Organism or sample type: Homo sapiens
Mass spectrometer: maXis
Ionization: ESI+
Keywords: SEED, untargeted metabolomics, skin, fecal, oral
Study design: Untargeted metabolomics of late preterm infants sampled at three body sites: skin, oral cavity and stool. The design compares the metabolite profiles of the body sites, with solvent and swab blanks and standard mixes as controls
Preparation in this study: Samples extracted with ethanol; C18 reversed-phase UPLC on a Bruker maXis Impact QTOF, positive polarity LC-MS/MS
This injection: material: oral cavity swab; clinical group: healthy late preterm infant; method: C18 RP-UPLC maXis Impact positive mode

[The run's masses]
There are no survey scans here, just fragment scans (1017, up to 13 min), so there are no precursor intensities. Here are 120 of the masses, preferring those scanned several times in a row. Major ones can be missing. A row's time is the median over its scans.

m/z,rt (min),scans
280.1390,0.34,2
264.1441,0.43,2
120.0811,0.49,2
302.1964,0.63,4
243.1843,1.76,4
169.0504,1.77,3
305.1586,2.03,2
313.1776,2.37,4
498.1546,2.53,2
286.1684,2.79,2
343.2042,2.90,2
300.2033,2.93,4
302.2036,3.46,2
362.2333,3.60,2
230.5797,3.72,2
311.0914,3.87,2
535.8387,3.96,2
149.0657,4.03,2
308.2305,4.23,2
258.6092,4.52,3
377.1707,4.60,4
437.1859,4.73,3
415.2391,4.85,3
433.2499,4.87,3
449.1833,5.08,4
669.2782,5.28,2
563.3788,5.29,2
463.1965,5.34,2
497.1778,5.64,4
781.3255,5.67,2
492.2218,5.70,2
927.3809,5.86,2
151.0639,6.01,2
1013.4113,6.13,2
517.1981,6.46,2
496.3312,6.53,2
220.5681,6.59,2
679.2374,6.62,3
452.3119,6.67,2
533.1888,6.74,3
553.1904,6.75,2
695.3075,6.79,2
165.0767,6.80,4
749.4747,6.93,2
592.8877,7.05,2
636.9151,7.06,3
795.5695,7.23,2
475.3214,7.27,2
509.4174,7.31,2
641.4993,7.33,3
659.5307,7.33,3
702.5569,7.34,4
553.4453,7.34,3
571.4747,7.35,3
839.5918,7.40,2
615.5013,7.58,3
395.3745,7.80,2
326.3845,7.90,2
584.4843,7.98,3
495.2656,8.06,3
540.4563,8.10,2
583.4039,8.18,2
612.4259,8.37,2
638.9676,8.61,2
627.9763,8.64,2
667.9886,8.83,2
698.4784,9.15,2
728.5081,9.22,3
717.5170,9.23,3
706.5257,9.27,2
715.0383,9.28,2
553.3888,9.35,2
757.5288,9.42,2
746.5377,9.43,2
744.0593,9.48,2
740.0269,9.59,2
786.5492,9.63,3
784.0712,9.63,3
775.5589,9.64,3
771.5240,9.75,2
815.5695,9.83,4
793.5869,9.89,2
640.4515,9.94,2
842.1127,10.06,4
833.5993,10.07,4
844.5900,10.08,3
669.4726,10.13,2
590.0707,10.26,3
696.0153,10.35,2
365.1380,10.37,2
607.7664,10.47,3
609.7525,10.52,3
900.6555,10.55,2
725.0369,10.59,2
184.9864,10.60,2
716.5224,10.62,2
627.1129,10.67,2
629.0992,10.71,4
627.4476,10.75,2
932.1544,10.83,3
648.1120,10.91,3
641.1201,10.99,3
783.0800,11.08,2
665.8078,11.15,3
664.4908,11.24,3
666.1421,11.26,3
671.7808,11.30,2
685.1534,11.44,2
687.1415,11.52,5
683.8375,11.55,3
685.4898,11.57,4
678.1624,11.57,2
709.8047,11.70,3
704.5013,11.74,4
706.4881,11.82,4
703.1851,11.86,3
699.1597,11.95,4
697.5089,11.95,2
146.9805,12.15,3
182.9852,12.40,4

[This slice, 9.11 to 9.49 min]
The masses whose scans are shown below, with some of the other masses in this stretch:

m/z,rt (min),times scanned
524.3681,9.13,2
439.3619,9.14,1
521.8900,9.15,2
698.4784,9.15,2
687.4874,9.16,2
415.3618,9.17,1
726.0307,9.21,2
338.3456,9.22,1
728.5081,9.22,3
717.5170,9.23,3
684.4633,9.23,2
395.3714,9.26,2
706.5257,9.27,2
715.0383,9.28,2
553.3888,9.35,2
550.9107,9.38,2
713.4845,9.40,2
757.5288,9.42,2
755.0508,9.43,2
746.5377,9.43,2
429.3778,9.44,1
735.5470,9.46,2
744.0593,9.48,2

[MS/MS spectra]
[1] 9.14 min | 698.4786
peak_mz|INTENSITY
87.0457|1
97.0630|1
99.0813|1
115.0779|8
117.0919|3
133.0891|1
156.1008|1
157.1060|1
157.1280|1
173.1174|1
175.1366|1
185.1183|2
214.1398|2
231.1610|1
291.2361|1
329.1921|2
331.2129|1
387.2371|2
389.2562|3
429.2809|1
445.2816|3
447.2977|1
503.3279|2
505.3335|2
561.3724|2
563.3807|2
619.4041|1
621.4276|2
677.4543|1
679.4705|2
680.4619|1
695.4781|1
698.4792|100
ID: Ion formula probably C38H69NO8P+. A better scan would help confirm this.

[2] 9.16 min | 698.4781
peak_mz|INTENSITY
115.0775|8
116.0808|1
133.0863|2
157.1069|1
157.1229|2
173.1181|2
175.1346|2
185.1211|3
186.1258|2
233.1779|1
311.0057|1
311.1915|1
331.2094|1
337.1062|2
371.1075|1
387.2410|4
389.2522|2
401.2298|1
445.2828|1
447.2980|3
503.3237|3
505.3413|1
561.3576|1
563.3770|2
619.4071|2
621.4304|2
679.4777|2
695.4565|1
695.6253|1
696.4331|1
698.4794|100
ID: A weak lead: PC 30:4, C38H68NO8P, [M+H]+. A better scan would help confirm this. (p = 0.66).
Peaks: 115.0775 C6H11O2+; 157.1229 C9H17O2+; 173.1181 C9H17O3+; 175.1346 C9H19O3+; 401.2298 C17H38O8P+; 561.3576 C29H54O8P+; 563.3770 C29H56O8P+; 621.4304 C36H62O6P+ (C2H7NO2 lost); 698.4794 precursor

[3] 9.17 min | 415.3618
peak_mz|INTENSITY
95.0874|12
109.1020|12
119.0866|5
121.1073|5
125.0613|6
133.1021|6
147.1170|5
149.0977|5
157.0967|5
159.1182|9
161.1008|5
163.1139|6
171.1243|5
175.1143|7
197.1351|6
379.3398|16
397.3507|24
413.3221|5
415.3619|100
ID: Ion C28H47O2+, likely [M+H]+ of C28H46O2; structure open. A better scan would help confirm this. (p = 0.73).
Peaks: 95.0874 C7H11+; 109.1020 C8H13+; 119.0866 C9H11+; 125.0613 C7H9O2+; 133.1021 C10H13+; 147.1170 C11H15+; 149.0977 C10H13O+; 159.1182 C12H15+; 163.1139 C11H15O+; 175.1143 C12H15O+; 197.1351 C15H17+; 379.3398 C28H43+ (2 H2O lost); 397.3507 C28H45O+ (H2O lost); 415.3619 precursor
Candidates for C28H46O2 [M+H]+, with the chance of each: CC(C)C(C)CCC(C)C1CCC2C3C(C=O)=C4CC(O)CCC4(C)C3CCC12C (0.19); C=C1C(=CC=C2CCCC3(C)C2CCC3C(C)CCC(C)C(C)C)CC(O)CC1O (0.18); CCC(CCCC1CCC2C3C(=O)C=C4CC(O)CCC4(C)C3CCC12C)C(C)C (0.05); CC(CCCC(C)(C)C)C1CCC2C3C(=O)C=C4CC(O)CCC4(C)C3CCC12C (0.04); 7-Ketocampesterol, CC(C)C(C)CCC(C)C1CCC2C3C(=O)C=C4CC(O)CCC4(C)C3CCC12C (0.03); none of these (0.51)

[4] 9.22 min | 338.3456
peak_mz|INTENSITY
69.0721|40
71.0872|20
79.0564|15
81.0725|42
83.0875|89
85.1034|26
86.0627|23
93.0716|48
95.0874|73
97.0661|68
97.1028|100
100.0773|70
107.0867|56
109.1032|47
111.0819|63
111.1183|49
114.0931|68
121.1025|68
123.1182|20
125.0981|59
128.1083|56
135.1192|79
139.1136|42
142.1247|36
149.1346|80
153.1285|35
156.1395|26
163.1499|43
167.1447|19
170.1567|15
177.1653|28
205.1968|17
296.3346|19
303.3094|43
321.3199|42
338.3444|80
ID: A weak lead: FA 22:1 amide, C22H43NO, [M+H]+. (p = 0.51).
Peaks: 69.0721 C5H9+; 71.0872 C5H11+; 79.0564 C6H7+; 83.0875 C6H11+; 85.1034 C6H13+; 93.0716 C7H9+; 95.0874 C7H11+; 97.0661 C6H9O+; 97.1028 C7H13+; 100.0773 C5H10NO+; 107.0867 C8H11+; 109.1032 C8H13+; 111.0819 C7H11O+; 111.1183 C8H15+; 114.0931 C6H12NO+; 121.1025 C9H13+; 123.1182 C9H15+; 125.0981 C8H13O+; 128.1083 C7H14NO+; 135.1192 C10H15+; 139.1136 C9H15O+; 142.1247 C8H16NO+; 149.1346 C11H17+; 153.1285 C10H17O+; 156.1395 C9H18NO+; 163.1499 C12H19+; 167.1447 C11H19O+; 170.1567 C10H20NO+; 177.1653 C13H21+; 296.3346 C20H42N+ (C2H2O lost); 303.3094 C22H39+ (H2O + NH3 lost); 321.3199 C22H41O+ (NH3 lost); 338.3444 precursor

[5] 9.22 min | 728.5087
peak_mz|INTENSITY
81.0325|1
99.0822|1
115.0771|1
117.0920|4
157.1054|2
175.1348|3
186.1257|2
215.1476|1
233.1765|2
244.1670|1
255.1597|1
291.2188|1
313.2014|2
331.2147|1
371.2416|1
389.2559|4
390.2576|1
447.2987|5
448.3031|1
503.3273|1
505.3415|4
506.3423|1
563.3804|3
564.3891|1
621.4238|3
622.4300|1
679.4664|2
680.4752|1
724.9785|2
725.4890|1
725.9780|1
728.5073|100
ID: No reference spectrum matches. Tentative formulas, best first: C43H70NO8+ 0.28.

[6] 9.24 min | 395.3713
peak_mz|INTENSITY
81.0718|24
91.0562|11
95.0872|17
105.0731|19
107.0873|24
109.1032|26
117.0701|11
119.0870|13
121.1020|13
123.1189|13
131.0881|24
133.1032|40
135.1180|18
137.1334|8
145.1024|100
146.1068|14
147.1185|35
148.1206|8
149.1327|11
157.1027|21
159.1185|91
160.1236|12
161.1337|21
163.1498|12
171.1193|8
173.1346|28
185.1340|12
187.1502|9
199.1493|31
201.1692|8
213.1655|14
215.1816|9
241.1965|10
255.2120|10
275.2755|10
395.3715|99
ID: Ion C29H47+, likely [M+H-2H2O]+ of C29H50O2; structure open. (p = 0.90). Likely class: Steroids and steroid derivatives.
Peaks: 81.0718 C6H9+; 91.0562 C7H7+; 95.0872 C7H11+; 107.0873 C8H11+; 109.1032 C8H13+; 117.0701 C9H9+; 119.0870 C9H11+; 121.1020 C9H13+; 123.1189 C9H15+; 133.1032 C10H13+; 135.1180 C10H15+; 137.1334 C10H17+; 145.1024 C11H13+; 147.1185 C11H15+; 149.1327 C11H17+; 157.1027 C12H13+; 159.1185 C12H15+; 161.1337 C12H17+; 163.1498 C12H19+; 171.1193 C13H15+; 173.1346 C13H17+; 185.1340 C14H17+; 187.1502 C14H19+; 199.1493 C15H19+; 213.1655 C16H21+; 215.1816 C16H23+; 241.1965 C18H25+; 255.2120 C19H27+; 275.2755 C20H35+; 395.3715 precursor

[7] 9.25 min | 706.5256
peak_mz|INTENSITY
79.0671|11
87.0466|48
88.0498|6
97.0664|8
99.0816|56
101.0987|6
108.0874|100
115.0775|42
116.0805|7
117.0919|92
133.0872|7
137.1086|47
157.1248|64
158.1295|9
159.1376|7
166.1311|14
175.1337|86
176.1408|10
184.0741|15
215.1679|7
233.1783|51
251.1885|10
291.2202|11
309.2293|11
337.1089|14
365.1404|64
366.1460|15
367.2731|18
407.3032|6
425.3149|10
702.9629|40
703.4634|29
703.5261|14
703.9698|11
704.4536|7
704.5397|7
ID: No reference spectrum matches. No confident formula. Low-mass fragments fit 157.1248 C9H17O2+, 137.1086 C8H13N2+, 115.0775 C6H11O2+.

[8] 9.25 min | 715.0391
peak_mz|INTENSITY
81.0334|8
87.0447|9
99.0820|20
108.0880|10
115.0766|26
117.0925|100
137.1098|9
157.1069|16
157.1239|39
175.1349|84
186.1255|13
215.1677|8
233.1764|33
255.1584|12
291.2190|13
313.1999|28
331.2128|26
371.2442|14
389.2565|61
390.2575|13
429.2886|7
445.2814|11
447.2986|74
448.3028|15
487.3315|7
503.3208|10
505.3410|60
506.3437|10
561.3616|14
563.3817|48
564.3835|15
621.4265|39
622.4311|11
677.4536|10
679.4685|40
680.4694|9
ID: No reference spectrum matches. No confident formula. Low-mass fragments fit 137.1098 C8H13N2+, 87.0447 C4H7O2+.

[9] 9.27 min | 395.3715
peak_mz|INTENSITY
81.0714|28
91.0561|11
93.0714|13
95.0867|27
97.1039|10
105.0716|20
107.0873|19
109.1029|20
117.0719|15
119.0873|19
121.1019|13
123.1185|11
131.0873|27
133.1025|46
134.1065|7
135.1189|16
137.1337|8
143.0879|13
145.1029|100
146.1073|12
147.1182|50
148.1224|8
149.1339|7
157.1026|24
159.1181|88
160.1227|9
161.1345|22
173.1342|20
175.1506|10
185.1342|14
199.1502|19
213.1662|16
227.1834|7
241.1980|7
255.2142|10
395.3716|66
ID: Ion formula probably C29H47+. A better scan would help confirm this. (p = 0.86).
Peaks: 81.0714 C6H9+; 91.0561 C7H7+; 93.0714 C7H9+; 95.0867 C7H11+; 105.0716 C8H9+; 107.0873 C8H11+; 109.1029 C8H13+; 117.0719 C9H9+; 119.0873 C9H11+; 121.1019 C9H13+; 123.1185 C9H15+; 131.0873 C10H11+; 133.1025 C10H13+; 135.1189 C10H15+; 137.1337 C10H17+; 143.0879 C11H11+; 145.1029 C11H13+; 147.1182 C11H15+; 149.1339 C11H17+; 157.1026 C12H13+; 159.1181 C12H15+; 161.1345 C12H17+; 173.1342 C13H17+; 175.1506 C13H19+; 185.1342 C14H17+; 199.1502 C15H19+; 213.1662 C16H21+; 241.1980 C18H25+; 255.2142 C19H27+; 395.3716 precursor
Candidates, with the chance of each: Ikshusterol, CCC(CCC(C)C1CCC2C3C(O)C=C4CC(O)CCC4(C)C3CCC12C)C(C)C as [M+H-2H2O]+ (0.15); Stigmast-4-ene-3,6-diol, CCC(CCC(C)C1CCC2C3CC(O)C4=CC(O)CCC4(C)C3CCC12C)C(C)C as [M+H-2H2O]+ (0.04); CCC(CCC(C)C1CCC2C3C=CC4=CC=CCC4(C)C3CCC12C)C(C)C as [M+H]+ (0.03); none of these (0.78)

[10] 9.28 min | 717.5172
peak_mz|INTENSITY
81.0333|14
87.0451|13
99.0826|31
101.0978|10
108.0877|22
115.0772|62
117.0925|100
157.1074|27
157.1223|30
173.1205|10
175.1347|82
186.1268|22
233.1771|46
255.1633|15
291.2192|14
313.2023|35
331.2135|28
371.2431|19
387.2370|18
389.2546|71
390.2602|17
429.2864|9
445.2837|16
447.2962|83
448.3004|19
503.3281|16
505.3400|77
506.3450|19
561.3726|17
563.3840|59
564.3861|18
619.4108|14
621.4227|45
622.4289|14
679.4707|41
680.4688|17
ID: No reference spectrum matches. No confident formula. Low-mass fragments fit 99.0826 C6H11O+, 87.0451 C4H7O2+.

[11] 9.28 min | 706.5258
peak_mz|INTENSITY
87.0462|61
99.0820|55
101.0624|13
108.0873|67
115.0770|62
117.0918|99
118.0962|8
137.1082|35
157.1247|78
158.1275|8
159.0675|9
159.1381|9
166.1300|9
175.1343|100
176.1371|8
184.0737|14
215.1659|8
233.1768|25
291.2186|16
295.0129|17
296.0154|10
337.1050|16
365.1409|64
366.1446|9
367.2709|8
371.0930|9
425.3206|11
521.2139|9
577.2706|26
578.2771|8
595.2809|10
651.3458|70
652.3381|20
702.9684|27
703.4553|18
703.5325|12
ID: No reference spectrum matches. No confident formula. Low-mass fragments fit 157.1247 C9H17O2+, 87.0462 C4H7O2+.

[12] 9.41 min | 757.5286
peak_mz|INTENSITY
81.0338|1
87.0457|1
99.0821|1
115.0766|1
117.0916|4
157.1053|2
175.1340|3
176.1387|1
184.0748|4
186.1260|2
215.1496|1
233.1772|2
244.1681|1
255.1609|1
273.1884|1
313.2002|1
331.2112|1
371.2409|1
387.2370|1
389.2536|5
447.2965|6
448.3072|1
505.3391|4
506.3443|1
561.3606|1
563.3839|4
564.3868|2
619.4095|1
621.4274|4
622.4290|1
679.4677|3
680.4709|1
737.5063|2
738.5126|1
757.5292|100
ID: Ion formula probably C42H75N2NaO6P+. This ion alone may not settle the call. (p = 0.87).
Peaks: 81.0338 C5H5O+; 87.0457 C4H7O2+; 99.0821 C6H11O+; 115.0766 C6H11O2+; 117.0916 C6H13O2+; 175.1340 C9H19O3+; 186.1260 C11H17NNa+; 273.1884 C18H25O2+; 757.5292 precursor

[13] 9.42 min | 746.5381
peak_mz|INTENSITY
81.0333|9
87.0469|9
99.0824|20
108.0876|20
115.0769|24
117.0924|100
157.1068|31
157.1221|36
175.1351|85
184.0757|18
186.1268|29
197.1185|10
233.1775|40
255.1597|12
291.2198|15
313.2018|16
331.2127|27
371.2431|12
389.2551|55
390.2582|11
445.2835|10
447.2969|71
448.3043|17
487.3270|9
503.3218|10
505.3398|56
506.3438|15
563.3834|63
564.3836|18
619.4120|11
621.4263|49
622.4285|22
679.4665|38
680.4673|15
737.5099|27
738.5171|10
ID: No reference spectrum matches. Tentative formulas, best first: C40H76NO11+ 0.15.

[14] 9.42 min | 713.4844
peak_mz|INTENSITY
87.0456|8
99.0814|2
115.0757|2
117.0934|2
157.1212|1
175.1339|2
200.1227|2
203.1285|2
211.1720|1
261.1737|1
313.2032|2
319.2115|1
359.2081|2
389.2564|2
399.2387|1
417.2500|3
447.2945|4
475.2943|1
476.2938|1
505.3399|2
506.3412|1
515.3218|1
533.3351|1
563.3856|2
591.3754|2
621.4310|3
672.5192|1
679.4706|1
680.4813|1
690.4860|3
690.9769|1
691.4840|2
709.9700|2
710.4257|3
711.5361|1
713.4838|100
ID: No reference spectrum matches. No confident formula. Low-mass fragments fit 117.0934 C6H13O2+, 87.0456 C4H7O2+.

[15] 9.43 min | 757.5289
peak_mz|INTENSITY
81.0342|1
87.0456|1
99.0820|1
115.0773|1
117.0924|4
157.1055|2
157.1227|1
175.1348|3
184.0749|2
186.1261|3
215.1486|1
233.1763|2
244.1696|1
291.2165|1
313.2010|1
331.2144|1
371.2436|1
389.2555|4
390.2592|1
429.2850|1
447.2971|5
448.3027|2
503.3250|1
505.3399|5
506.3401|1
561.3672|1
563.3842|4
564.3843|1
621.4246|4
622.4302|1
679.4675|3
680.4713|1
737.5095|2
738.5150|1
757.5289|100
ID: Ion formula probably C42H75N2NaO6P+. This ion alone may not settle the call. (p = 0.86).
Peaks: 81.0342 C5H5O+; 87.0456 C4H7O2+; 99.0820 C6H11O+; 115.0773 C6H11O2+; 117.0924 C6H13O2+; 157.1227 C9H17O2+; 186.1261 C11H17NNa+; 757.5289 precursor

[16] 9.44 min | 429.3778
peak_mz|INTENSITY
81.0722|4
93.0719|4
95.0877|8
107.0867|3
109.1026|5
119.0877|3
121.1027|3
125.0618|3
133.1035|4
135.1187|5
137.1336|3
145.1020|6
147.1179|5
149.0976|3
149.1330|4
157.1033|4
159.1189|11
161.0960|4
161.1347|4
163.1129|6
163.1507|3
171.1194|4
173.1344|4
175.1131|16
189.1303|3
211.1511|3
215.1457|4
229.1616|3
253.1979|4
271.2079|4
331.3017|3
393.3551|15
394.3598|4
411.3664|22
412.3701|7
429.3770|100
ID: [M+H]+ of C29H48O2; a weak lead is CCC(CCC(C)C1CCC2C3C(=O)C=C4CC(O)CCC4(C)C3CCC12C)C(C)C or something close to it. (p = 0.51).
Peaks: 93.0719 C7H9+; 95.0877 C7H11+; 107.0867 C8H11+; 109.1026 C8H13+; 119.0877 C9H11+; 121.1027 C9H13+; 125.0618 C7H9O2+; 133.1035 C10H13+; 135.1187 C10H15+; 137.1336 C10H17+; 145.1020 C11H13+; 147.1179 C11H15+; 149.0976 C10H13O+; 149.1330 C11H17+; 157.1033 C12H13+; 159.1189 C12H15+; 161.0960 C11H13O+; 161.1347 C12H17+; 163.1129 C11H15O+; 163.1507 C12H19+; 171.1194 C13H15+; 173.1344 C13H17+; 175.1131 C12H15O+; 189.1303 C13H17O+; 211.1511 C16H19+; 215.1457 C15H19O+; 229.1616 C16H21O+; 271.2079 C19H27O+; 331.3017 C23H39O+ (C6H10O lost); 393.3551 C29H45+ (2 H2O lost); 411.3664 C29H47O+ (H2O lost); 429.3770 precursor
Candidates for C29H48O2 [M+H]+, with the chance of each: CCC(CCC(C)C1CCC2C3C(=O)C=C4CC(O)CCC4(C)C3CCC12C)C(C)C (0.24); 6alpha-hydroxystigmast-4-en-3-one, CCC(CCC(C)C1CCC2C3CC(O)C4=CC(=O)CCC4(C)C3CCC12C)C(C)C (0.10); CCC(CCC(C)C1CCC2C3C(C=O)=C4CC(O)CCC4(C)C3CCC12C)C(C)C (0.05); none of these (0.61)

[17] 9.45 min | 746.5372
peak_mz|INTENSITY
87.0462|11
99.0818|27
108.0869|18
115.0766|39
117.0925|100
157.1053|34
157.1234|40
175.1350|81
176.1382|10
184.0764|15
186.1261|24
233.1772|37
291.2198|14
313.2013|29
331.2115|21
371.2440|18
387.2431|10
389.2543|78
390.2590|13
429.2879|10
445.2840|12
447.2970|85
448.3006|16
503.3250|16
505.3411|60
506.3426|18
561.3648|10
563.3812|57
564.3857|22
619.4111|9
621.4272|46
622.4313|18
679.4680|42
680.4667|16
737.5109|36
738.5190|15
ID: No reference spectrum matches. Tentative formulas, best first: C40H76NO11+ 0.11. Low-mass fragments fit 87.0462 C4H7O2+.

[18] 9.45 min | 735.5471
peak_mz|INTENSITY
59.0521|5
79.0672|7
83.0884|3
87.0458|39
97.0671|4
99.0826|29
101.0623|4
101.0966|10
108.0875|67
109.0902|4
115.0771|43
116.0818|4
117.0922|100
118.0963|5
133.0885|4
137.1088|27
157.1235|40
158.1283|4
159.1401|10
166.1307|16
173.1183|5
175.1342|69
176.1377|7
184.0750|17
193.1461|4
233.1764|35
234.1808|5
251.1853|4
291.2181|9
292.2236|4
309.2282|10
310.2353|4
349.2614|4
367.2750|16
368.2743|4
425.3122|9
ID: Ion formula probably C42H76N2O6P+. A better scan would help confirm this. (p = 0.83).
Peaks: 87.0458 C4H7O2+; 97.0671 C6H9O+; 99.0826 C6H11O+; 101.0966 C6H13O+; 115.0771 C6H11O2+; 117.0922 C6H13O2+; 157.1235 C9H17O2+; 159.1401 C9H19O2+; 173.1183 C9H17O3+; 175.1342 C9H19O3+; 425.3122 C20H46N2O5P+

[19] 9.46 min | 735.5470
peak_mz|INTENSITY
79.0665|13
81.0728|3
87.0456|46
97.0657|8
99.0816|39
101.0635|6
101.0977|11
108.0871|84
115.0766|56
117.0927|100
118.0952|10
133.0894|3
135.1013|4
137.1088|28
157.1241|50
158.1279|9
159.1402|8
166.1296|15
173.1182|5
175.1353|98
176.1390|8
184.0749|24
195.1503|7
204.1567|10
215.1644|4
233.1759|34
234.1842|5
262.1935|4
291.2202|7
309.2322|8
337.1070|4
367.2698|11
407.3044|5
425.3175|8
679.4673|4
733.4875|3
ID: Ion formula probably C42H76N2O6P+. A better scan would help confirm this. (p = 0.86).
Peaks: 87.0456 C4H7O2+; 97.0657 C6H9O+; 99.0816 C6H11O+; 101.0977 C6H13O+; 115.0766 C6H11O2+; 117.0927 C6H13O2+; 135.1013 C6H15O3+; 157.1241 C9H17O2+; 159.1402 C9H19O2+; 173.1182 C9H17O3+; 215.1644 C12H23O3+; 367.2698 C17H40N2O4P+

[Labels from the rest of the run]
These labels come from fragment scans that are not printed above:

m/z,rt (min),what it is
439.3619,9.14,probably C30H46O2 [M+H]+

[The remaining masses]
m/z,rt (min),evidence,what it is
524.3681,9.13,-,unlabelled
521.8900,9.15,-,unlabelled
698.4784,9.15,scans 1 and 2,"tentatively PC 30:4, C38H68NO8P [M+H]+"
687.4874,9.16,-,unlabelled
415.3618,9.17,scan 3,probably C28H46O2 [M+H]+
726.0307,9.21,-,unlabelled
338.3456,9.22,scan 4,"tentatively FA 22:1 amide, C22H43NO [M+H]+, usually a lab contaminant"
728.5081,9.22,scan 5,unlabelled
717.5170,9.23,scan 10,unlabelled
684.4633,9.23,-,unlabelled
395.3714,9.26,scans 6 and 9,probably C29H50O2 [M+H-2H2O]+
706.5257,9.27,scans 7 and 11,unlabelled
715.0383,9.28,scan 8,unlabelled
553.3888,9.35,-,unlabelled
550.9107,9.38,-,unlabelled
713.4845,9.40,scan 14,unlabelled
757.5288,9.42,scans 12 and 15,tentatively C42H75N2NaO6P+
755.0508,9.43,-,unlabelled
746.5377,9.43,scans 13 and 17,unlabelled
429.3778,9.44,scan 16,"tentatively CCC(CCC(C)C1CCC2C3C(=O)C=C4CC(O)CCC4(C)C3CCC12C)C(C)C or an isomer, C29H48O2 [M+H]+"
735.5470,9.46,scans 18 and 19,tentatively C42H76N2O6P+
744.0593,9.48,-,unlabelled